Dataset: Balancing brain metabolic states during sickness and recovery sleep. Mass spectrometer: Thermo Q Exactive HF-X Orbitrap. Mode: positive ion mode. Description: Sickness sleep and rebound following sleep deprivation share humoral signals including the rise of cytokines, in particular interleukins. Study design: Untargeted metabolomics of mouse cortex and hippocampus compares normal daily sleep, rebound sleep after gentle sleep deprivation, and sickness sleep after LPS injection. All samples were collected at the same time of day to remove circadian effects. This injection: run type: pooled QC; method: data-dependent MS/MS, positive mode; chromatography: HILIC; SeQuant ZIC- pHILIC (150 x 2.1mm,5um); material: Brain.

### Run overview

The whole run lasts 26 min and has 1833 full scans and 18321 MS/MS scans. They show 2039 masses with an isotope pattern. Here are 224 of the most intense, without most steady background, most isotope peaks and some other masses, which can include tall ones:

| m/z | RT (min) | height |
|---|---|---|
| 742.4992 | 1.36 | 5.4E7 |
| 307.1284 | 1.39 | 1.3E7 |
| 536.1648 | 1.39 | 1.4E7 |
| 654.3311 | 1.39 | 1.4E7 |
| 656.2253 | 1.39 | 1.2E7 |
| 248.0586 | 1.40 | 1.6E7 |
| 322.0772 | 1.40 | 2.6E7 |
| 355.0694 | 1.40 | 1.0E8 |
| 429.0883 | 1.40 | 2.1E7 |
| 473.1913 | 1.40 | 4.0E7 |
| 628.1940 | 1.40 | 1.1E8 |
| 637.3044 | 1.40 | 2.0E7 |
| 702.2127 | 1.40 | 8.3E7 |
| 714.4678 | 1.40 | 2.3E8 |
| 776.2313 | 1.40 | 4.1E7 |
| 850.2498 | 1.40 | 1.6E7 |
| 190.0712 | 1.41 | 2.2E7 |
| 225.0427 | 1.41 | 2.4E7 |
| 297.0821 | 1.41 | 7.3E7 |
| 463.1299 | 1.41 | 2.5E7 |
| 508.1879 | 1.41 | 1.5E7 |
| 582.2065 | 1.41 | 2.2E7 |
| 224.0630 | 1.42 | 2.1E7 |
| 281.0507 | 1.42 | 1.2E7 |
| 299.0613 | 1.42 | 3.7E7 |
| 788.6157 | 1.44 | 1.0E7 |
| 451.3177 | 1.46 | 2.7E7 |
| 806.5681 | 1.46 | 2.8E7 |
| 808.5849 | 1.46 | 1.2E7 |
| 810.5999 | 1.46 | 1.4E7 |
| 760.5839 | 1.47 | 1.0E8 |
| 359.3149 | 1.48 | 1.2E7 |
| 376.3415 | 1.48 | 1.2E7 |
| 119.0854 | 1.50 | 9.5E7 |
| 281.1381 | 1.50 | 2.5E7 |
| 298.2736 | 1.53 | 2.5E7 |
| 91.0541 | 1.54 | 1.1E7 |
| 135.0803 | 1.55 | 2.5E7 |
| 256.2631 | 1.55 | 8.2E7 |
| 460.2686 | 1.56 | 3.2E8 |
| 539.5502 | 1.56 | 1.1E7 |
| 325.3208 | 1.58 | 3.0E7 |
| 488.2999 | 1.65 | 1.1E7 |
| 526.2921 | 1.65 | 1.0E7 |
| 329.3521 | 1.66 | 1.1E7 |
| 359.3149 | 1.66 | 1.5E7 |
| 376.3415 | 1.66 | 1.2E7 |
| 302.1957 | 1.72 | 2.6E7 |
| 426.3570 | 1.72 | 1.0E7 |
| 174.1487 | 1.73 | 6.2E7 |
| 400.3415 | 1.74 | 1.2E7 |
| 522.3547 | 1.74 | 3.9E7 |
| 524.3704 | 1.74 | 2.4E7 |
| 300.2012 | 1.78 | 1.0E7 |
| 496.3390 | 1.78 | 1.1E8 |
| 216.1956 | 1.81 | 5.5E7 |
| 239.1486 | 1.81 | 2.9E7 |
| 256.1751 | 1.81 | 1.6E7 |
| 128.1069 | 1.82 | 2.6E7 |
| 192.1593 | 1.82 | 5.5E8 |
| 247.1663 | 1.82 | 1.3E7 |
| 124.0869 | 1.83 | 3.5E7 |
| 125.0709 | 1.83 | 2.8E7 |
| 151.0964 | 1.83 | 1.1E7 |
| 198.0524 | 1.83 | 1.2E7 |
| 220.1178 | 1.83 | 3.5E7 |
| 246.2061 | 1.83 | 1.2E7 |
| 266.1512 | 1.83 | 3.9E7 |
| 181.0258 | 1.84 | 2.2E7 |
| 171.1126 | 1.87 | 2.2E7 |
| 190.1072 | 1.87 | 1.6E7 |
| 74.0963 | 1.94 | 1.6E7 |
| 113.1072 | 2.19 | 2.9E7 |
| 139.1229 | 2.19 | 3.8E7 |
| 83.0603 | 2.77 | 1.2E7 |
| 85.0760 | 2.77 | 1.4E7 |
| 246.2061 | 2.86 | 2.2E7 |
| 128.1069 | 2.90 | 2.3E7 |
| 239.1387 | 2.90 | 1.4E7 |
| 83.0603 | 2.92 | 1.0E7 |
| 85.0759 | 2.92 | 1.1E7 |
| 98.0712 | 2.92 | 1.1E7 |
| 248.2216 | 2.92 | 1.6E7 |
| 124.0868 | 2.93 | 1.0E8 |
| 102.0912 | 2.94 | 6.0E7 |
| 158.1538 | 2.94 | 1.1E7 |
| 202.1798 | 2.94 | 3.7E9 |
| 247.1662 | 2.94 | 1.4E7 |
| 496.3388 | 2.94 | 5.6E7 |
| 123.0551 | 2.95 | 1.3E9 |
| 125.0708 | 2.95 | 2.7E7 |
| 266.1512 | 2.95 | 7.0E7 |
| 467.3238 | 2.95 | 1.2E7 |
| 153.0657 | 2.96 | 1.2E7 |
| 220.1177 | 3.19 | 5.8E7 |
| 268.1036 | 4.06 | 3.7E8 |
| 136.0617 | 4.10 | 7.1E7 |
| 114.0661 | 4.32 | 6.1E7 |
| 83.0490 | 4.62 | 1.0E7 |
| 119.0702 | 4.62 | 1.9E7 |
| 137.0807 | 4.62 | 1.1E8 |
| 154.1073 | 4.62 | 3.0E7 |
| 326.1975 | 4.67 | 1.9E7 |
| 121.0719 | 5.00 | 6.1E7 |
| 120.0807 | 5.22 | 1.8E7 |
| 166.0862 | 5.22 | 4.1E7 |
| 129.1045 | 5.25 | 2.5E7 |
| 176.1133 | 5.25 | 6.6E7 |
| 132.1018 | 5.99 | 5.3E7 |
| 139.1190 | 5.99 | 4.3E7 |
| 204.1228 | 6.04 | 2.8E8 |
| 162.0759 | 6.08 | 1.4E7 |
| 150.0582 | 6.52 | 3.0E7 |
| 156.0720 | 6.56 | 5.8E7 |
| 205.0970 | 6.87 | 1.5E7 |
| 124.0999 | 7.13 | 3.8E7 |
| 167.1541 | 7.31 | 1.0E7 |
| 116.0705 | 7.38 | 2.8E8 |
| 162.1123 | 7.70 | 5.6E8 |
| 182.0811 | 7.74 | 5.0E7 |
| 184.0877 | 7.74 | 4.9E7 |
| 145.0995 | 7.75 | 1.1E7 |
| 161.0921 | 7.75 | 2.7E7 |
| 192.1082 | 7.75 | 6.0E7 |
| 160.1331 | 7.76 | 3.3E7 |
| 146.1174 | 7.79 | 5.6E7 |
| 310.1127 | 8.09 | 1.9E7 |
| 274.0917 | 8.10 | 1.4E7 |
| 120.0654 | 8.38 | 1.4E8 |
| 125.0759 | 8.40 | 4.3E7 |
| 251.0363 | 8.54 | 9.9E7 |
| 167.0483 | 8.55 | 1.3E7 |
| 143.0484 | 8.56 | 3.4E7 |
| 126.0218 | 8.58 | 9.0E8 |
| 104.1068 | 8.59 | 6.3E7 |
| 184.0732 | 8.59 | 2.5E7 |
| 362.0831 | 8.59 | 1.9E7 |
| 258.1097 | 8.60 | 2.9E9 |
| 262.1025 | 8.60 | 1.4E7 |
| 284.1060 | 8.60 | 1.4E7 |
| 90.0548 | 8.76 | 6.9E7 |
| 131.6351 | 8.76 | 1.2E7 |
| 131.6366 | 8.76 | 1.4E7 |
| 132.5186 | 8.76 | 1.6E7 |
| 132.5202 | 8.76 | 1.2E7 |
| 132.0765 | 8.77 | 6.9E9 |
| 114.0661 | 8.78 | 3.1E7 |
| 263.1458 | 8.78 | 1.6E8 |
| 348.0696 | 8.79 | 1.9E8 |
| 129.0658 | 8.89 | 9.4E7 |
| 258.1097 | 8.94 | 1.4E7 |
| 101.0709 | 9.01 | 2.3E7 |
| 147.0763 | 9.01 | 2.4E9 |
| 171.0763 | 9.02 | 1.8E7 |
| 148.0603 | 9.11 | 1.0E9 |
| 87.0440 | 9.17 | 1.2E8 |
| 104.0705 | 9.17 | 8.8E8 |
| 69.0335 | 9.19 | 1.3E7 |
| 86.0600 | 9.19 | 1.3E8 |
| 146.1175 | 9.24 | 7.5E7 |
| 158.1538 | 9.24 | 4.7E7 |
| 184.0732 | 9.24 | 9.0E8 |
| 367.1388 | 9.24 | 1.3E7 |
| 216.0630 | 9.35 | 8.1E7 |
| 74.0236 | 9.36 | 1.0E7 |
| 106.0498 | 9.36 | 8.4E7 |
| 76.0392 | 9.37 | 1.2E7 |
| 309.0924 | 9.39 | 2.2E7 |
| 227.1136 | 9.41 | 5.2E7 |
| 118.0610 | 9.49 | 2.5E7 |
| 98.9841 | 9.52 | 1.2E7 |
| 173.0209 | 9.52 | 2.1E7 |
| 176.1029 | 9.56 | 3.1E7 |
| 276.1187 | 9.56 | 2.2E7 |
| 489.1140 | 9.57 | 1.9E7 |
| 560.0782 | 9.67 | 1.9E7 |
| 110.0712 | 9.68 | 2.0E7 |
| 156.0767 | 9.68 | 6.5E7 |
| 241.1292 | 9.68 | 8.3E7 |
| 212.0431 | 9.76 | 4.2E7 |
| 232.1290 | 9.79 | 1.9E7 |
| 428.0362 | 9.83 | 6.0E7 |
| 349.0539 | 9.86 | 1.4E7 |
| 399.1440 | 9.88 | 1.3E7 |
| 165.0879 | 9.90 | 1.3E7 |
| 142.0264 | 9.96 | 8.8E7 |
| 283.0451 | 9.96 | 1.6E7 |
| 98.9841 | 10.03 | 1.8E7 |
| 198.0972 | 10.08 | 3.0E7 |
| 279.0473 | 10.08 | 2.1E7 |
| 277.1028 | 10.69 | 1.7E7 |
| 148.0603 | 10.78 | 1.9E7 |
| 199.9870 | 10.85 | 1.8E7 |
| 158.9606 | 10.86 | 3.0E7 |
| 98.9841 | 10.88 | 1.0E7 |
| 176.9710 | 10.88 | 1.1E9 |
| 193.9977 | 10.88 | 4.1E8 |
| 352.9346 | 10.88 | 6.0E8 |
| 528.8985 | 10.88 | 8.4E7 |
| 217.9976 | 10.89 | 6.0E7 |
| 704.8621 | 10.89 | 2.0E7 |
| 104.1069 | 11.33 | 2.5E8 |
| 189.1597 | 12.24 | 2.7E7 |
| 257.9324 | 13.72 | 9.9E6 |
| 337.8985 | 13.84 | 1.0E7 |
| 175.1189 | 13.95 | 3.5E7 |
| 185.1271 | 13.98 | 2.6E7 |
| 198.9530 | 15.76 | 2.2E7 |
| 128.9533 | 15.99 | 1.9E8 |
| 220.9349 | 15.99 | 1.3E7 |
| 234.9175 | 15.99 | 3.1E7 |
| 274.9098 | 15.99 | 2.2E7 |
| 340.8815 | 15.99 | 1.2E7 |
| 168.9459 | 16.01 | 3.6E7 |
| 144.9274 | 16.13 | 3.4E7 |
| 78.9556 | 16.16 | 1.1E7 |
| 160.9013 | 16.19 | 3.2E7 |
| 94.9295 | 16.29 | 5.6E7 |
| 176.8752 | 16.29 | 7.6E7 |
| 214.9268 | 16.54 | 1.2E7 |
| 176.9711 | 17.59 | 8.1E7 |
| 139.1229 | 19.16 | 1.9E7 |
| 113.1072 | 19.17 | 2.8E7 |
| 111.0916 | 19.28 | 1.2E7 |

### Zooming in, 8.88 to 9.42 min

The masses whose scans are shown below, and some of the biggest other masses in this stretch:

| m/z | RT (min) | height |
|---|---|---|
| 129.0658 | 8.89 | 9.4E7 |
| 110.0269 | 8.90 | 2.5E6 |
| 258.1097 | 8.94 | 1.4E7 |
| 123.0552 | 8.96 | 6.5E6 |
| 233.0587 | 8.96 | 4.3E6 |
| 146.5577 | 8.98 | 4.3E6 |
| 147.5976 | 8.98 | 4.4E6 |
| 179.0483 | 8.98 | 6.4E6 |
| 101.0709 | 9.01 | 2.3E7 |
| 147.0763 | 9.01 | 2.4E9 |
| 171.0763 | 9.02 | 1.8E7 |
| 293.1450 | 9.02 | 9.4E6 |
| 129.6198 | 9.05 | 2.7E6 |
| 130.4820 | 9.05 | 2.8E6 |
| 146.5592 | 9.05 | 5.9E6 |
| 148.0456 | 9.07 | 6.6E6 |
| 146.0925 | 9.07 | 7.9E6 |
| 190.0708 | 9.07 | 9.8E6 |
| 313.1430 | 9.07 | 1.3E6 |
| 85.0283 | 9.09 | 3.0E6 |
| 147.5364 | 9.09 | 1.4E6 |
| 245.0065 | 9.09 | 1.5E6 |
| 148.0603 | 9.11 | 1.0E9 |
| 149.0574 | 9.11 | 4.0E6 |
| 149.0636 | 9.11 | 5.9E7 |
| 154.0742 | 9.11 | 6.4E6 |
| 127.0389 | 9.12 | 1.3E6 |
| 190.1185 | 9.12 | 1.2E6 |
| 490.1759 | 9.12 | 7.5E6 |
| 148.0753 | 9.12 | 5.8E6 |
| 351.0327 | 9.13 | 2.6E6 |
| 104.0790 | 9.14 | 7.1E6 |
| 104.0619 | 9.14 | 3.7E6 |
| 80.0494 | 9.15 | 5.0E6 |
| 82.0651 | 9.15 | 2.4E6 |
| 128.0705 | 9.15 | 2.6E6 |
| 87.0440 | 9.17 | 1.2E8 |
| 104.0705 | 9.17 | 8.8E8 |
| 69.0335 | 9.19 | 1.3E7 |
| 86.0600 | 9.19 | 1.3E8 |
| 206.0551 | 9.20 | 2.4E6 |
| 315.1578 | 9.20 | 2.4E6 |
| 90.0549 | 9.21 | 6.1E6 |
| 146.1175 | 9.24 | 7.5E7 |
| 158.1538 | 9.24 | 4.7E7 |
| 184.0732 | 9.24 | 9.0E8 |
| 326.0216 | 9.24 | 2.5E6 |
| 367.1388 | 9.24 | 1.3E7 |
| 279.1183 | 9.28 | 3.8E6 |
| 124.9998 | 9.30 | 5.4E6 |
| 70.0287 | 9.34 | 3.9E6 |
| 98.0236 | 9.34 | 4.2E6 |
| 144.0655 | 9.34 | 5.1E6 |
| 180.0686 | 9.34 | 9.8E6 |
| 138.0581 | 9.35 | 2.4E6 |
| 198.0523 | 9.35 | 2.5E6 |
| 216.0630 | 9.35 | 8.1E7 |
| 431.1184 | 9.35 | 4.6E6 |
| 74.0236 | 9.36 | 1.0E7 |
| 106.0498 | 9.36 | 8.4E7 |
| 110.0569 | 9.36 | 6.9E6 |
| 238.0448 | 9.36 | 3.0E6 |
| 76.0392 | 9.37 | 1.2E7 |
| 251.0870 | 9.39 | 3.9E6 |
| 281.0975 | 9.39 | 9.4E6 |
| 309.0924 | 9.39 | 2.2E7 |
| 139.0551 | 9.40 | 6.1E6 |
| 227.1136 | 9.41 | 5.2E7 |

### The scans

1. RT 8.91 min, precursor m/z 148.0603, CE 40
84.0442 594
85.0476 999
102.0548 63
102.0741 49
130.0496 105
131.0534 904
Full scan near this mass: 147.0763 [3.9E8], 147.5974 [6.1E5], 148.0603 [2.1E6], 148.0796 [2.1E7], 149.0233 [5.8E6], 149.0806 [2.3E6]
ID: Ion formula C5H10NO4+; adduct and structure open. Possibly formed in the source. Some main peaks are unassigned, so the spectrum may be mixed. The spectrum may be mixed.

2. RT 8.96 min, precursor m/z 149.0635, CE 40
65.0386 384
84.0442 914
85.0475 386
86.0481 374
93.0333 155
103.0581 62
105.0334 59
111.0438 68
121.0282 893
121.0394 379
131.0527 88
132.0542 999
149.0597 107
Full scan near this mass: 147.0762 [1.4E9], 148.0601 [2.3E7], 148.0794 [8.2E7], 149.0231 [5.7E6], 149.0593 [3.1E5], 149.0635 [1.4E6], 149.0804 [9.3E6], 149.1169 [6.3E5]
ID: Ion formula C5H10NO4+; adduct and structure open. What was isolated is the M+1 isotope of that ion. The spectrum may be mixed.

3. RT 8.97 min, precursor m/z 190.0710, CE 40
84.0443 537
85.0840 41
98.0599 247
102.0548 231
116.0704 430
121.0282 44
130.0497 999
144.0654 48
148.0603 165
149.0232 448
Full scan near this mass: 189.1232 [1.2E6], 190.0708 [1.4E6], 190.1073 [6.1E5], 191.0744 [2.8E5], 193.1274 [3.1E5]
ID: [M+H]+ of C7H11NO5, probably N-acetyl-dl-glutamic acid, CC(=O)NC(CCC(=O)O)C(=O)O. Confidence 0.74.
Chance of each structure for C7H11NO5 [M+H]+:
  N-acetyl-dl-glutamic acid, CC(=O)NC(CCC(=O)O)C(=O)O: 0.74
  other: 0.26
Peaks:
  148.0603: C5H10NO4+
  144.0654: C6H10NO3+
  130.0497: C5H8NO3+
  116.0704: C5H10NO2+
  102.0548: C4H8NO2+
  98.0599: C5H8NO+
  84.0443: C4H6NO+

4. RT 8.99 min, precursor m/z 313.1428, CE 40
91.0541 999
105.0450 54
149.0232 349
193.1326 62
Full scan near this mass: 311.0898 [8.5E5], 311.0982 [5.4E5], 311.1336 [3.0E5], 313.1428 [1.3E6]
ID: Likely Benzyl butyl phthalate, CCCCOC(=O)c1ccccc1C(=O)OCc1ccccc1 or a close isomer (C19H20O4, [M+H]+). Confidence 0.86. Class: Benzene and substituted derivatives.
Peaks:
  149.0232: C8H5O3+
  91.0541: C7H7+

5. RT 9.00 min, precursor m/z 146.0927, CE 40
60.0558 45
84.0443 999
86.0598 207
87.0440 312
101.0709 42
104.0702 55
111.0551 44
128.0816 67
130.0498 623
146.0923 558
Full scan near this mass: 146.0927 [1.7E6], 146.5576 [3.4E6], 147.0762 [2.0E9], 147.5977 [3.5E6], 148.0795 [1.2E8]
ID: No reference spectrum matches. No confident formula. Fragments with one fitting formula: 128.0816 C5H10N3O+, 104.0702 C4H10NO2+, 87.0440 C4H7O2+, 86.0598 C4H8NO+, 84.0443 C4H6NO+. The spectrum may be mixed.

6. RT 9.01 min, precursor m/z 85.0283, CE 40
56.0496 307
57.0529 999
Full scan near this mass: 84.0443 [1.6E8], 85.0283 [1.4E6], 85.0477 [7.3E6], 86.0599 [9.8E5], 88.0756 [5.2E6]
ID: C4H5O2+; most likely C4H4O2 as [M+H]+. No structure assigned. The spectrum may be mixed.

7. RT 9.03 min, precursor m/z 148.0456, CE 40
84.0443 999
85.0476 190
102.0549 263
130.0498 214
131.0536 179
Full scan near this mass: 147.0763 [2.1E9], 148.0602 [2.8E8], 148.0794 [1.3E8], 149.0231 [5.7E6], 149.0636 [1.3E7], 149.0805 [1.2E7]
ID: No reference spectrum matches. No confident formula. The spectrum may be mixed.

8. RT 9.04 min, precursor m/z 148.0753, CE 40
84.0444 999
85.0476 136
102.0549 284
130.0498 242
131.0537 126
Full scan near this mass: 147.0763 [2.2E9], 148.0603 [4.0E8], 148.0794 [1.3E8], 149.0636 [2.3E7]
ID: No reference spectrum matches. No confident formula. The spectrum may be mixed.

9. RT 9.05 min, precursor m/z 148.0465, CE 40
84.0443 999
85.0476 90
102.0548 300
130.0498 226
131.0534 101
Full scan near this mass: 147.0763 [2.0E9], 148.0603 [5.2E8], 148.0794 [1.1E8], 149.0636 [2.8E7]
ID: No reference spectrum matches. No confident formula. Fragments with one fitting formula: 102.0548 C4H8NO2+, 84.0443 C4H6NO+. The spectrum may be mixed.

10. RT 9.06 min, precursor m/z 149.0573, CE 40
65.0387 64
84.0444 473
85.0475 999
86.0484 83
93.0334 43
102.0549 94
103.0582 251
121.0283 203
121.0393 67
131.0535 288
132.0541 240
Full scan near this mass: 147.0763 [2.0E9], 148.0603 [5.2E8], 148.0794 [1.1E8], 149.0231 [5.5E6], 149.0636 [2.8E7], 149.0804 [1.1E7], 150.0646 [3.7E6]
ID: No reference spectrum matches. No confident formula. Fragments with one fitting formula: 102.0549 C4H8NO2+, 84.0444 C4H6NO+, 65.0387 C5H5+. The spectrum may be mixed.

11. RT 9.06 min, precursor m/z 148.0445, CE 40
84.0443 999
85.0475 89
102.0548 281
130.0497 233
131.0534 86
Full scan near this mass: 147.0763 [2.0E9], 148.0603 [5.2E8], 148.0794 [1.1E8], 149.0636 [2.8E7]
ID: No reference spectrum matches. No confident formula. Fragments with one fitting formula: 102.0548 C4H8NO2+, 84.0443 C4H6NO+. The spectrum may be mixed.

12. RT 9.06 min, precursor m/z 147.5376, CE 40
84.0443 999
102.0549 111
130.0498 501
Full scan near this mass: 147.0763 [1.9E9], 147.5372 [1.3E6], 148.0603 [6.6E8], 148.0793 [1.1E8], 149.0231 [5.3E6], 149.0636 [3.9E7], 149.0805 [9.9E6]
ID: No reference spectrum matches. No confident formula. The spectrum may be mixed.

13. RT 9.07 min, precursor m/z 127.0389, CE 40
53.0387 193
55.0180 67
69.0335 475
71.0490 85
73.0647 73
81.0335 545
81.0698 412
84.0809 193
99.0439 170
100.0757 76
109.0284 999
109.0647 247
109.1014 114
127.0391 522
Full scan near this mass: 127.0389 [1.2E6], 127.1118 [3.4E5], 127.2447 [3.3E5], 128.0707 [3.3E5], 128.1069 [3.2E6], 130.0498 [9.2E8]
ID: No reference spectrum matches. No confident formula. Precursor loses H2O to 109.0284, CO to 99.0439, CH2O2 to 81.0335, C2H2O3 to 53.0387. Fragments with one fitting formula: 109.0284 C6H5O2+, 99.0439 C5H7O2+, 81.0335 C5H5O+, 71.0490 C4H7O+, 69.0335 C4H5O+, 55.0180 C3H3O+, 53.0387 C4H5+.

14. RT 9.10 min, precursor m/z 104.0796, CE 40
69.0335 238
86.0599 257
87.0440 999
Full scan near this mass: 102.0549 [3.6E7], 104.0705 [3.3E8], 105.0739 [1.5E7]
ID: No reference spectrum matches. No confident formula. The spectrum may be mixed.

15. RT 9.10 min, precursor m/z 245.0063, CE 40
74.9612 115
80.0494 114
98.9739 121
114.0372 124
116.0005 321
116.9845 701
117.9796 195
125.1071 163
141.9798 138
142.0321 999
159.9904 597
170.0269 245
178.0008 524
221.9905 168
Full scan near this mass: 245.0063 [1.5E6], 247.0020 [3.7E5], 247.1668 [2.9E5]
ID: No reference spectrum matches. No confident formula.

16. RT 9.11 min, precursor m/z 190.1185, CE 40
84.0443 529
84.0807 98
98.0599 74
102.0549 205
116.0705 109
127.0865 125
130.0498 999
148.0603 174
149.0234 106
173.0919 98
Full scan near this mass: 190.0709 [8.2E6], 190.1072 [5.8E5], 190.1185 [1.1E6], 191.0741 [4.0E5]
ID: C7H16N3O3+; most likely C7H15N3O3 as [M+H]+. No structure assigned. Confidence 0.81. The spectrum may be mixed.
Peaks:
  173.0919: C7H13N2O3+
  130.0498: C5H8NO3+
  127.0865: C6H11N2O+
  116.0705: C5H10NO2+
  102.0549: C4H8NO2+
  98.0599: C5H8NO+
  84.0807: C5H10N+
  84.0443: C4H6NO+

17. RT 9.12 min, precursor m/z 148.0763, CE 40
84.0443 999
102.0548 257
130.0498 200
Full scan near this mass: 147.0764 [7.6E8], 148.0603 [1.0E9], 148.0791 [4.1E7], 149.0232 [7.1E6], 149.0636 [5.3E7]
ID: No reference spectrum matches. No confident formula. The spectrum may be mixed.

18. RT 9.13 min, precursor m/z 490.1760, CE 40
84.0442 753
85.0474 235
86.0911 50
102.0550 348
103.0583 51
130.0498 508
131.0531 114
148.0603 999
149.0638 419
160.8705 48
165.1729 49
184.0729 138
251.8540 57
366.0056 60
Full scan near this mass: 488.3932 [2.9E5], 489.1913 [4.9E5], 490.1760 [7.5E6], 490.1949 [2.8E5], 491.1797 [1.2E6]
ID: Likely magnesium adduct ion: MgC17H30N4O11+. Confidence 0.56.

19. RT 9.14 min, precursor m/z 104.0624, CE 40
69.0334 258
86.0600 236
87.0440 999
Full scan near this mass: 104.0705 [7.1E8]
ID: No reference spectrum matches. No confident formula. The spectrum may be mixed.

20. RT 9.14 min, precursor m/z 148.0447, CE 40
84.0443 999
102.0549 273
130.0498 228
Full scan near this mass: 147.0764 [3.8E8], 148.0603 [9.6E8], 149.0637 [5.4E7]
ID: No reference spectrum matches. No confident formula. The spectrum may be mixed.

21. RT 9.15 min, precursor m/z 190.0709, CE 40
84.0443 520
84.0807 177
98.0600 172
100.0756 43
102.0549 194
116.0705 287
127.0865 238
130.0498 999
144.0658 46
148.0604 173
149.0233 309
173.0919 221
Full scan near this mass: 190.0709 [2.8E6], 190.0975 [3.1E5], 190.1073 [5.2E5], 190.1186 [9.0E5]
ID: [M+H]+ of C7H11NO5, probably N-acetyl-dl-glutamic acid, CC(=O)NC(CCC(=O)O)C(=O)O. Confidence 0.72.
Chance of each structure for C7H11NO5 [M+H]+:
  N-acetyl-dl-glutamic acid, CC(=O)NC(CCC(=O)O)C(=O)O: 0.72
  other: 0.28
Peaks:
  148.0604: C5H10NO4+
  144.0658: C6H10NO3+
  130.0498: C5H8NO3+
  116.0705: C5H10NO2+
  102.0549: C4H8NO2+
  100.0756: C5H10NO+
  98.0600: C5H8NO+
  84.0807: C5H10N+
  84.0443: C4H6NO+

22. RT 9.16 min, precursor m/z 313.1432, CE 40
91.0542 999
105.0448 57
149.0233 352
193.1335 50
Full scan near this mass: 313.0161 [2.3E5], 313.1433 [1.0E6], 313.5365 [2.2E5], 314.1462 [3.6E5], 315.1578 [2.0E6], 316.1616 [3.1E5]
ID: Likely Benzyl butyl phthalate, CCCCOC(=O)c1ccccc1C(=O)OCc1ccccc1 or a close isomer (C19H20O4, [M+H]+). Confidence 0.86. Class: Benzene and substituted derivatives.
Peaks:
  149.0233: C8H5O3+
  91.0542: C7H7+

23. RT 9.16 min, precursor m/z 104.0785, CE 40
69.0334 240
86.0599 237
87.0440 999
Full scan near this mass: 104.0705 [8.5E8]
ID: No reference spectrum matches. No confident formula. The spectrum may be mixed.

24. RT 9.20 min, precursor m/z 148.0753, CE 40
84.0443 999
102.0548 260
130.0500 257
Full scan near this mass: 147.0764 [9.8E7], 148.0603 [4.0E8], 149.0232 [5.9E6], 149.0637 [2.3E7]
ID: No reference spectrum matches. Formula candidates: C9H10NO+, score 0.62. The spectrum may be mixed.

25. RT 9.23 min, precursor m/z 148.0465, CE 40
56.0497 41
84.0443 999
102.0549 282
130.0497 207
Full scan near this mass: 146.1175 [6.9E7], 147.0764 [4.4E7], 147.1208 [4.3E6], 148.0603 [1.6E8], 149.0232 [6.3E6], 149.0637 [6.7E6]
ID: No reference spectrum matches. No confident formula. Fragments with one fitting formula: 102.0549 C4H8NO2+, 84.0443 C4H6NO+. The spectrum may be mixed.

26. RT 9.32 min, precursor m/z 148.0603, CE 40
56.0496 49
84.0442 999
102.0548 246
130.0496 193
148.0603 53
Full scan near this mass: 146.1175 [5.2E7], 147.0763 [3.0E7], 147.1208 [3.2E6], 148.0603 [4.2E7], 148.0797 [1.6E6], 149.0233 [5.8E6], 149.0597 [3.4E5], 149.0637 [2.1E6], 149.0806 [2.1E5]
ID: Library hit: glutamic acid; C5H9NO4; [M+H]+; C(N)(CCC(=O)O)C(=O)O.
Peaks:
  148.0603: precursor
  130.0496: C5H8NO3+
  102.0548: C4H8NO2+
  84.0442: C4H6NO+
  56.0496: C3H6N+

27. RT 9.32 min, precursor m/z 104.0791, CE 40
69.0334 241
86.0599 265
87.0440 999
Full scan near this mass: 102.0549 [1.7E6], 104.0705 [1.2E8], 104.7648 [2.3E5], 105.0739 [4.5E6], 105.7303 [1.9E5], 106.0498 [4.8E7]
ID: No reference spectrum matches. No confident formula. The spectrum may be mixed.

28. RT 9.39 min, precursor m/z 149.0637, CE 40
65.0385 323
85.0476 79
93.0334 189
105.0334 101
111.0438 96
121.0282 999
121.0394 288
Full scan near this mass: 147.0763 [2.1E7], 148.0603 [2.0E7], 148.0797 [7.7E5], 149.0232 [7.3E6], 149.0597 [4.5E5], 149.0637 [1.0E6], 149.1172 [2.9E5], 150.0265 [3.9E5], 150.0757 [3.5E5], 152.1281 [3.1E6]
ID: Ion formula C5H10NO4+; adduct and structure open. What was isolated is the M+1 isotope of that ion. The spectrum may be mixed.

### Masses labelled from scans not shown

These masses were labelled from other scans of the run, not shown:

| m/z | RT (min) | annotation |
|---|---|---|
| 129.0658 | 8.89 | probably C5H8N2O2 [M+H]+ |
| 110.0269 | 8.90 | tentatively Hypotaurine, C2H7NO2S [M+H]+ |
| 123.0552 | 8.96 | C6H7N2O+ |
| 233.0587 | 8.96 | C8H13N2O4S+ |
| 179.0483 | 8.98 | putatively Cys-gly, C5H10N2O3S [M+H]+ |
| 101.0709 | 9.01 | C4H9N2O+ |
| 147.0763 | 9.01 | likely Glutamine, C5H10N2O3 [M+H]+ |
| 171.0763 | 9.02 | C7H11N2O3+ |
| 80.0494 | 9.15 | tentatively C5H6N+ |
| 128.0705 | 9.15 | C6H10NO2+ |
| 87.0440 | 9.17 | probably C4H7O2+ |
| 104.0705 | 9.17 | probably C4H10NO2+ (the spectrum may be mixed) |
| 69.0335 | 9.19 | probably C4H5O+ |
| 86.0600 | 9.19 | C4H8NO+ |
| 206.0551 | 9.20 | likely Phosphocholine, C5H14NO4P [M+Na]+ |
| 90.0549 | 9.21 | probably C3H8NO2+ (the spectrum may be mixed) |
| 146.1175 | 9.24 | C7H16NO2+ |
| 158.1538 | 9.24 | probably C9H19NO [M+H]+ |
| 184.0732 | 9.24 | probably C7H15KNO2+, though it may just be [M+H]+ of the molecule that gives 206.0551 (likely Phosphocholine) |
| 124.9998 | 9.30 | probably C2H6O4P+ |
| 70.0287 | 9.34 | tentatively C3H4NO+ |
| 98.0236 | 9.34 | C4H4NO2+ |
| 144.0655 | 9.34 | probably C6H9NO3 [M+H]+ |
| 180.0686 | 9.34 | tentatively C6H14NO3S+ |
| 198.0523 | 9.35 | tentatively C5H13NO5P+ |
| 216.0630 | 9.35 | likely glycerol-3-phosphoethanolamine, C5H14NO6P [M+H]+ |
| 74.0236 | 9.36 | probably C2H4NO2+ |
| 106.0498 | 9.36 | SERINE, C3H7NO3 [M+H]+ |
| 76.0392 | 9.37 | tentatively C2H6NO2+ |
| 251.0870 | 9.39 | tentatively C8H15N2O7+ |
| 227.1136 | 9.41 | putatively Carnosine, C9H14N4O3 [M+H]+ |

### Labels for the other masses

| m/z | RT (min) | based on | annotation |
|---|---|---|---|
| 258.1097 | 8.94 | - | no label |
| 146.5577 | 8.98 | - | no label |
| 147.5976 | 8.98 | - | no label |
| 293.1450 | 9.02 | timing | probably [2M+H]+ of the molecule that gives 147.0763 (likely Glutamine) |
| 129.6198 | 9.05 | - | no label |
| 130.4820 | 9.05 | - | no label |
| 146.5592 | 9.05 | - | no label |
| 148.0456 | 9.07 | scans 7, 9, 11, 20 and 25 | no label |
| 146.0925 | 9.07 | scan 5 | no label |
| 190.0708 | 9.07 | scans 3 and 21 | likely N-acetyl-dl-glutamic acid, C7H11NO5 [M+H]+ |
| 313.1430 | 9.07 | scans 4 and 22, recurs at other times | likely Benzyl butyl phthalate or an isomer, C19H20O4 [M+H]+, usually a lab contaminant (perhaps background, or a peak's tail) |
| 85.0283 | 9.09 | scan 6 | probably C4H4O2 [M+H]+ (the spectrum may be mixed) |
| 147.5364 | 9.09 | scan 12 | no label |
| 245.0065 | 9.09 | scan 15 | no label |
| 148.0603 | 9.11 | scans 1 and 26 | putatively glutamic acid, C5H9NO4 [M+H]+ |
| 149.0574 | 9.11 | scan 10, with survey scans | probably an isotope peak of 148.0603 |
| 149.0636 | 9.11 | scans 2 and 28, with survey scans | probably an isotope peak of 148.0603 |
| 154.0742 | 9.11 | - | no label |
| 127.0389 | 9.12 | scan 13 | no label |
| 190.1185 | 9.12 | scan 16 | probably C7H15N3O3 [M+H]+ (the spectrum may be mixed) |
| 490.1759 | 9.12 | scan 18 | probably a magnesium adduct ion |
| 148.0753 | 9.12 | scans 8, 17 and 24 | no label |
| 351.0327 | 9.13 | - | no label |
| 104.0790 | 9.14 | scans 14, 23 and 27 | no label |
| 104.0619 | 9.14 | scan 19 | no label |
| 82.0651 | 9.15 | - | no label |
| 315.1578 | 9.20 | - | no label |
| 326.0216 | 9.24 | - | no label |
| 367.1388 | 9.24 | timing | probably [2M+H]+ of the molecule that gives 206.0551 (likely Phosphocholine) |
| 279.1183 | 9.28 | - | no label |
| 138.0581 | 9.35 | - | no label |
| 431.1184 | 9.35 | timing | probably [2M+H]+ of the molecule that gives 216.0630 (likely glycerol-3-phosphoethanolamine) |
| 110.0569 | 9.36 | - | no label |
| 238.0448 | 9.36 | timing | probably [M+Na]+ of the molecule that gives 216.0630 (likely glycerol-3-phosphoethanolamine) |
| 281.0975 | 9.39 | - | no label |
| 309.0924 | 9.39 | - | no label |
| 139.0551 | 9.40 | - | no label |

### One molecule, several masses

- At 9.01 min, 2 masses probably come from one molecule, likely Glutamine (C5H10N2O3): 147.0763 [M+H]+ and 293.1450 [2M+H]+.
- At 9.20 min, 2 masses probably come from one molecule, likely Phosphocholine (C5H14NO4P): 206.0551 [M+Na]+ and 367.1388 [2M+H]+.
- At 9.35 min, 3 masses probably come from one molecule, likely glycerol-3-phosphoethanolamine (C5H14NO6P): 216.0630 [M+H]+, 238.0448 [M+Na]+ and 431.1184 [2M+H]+.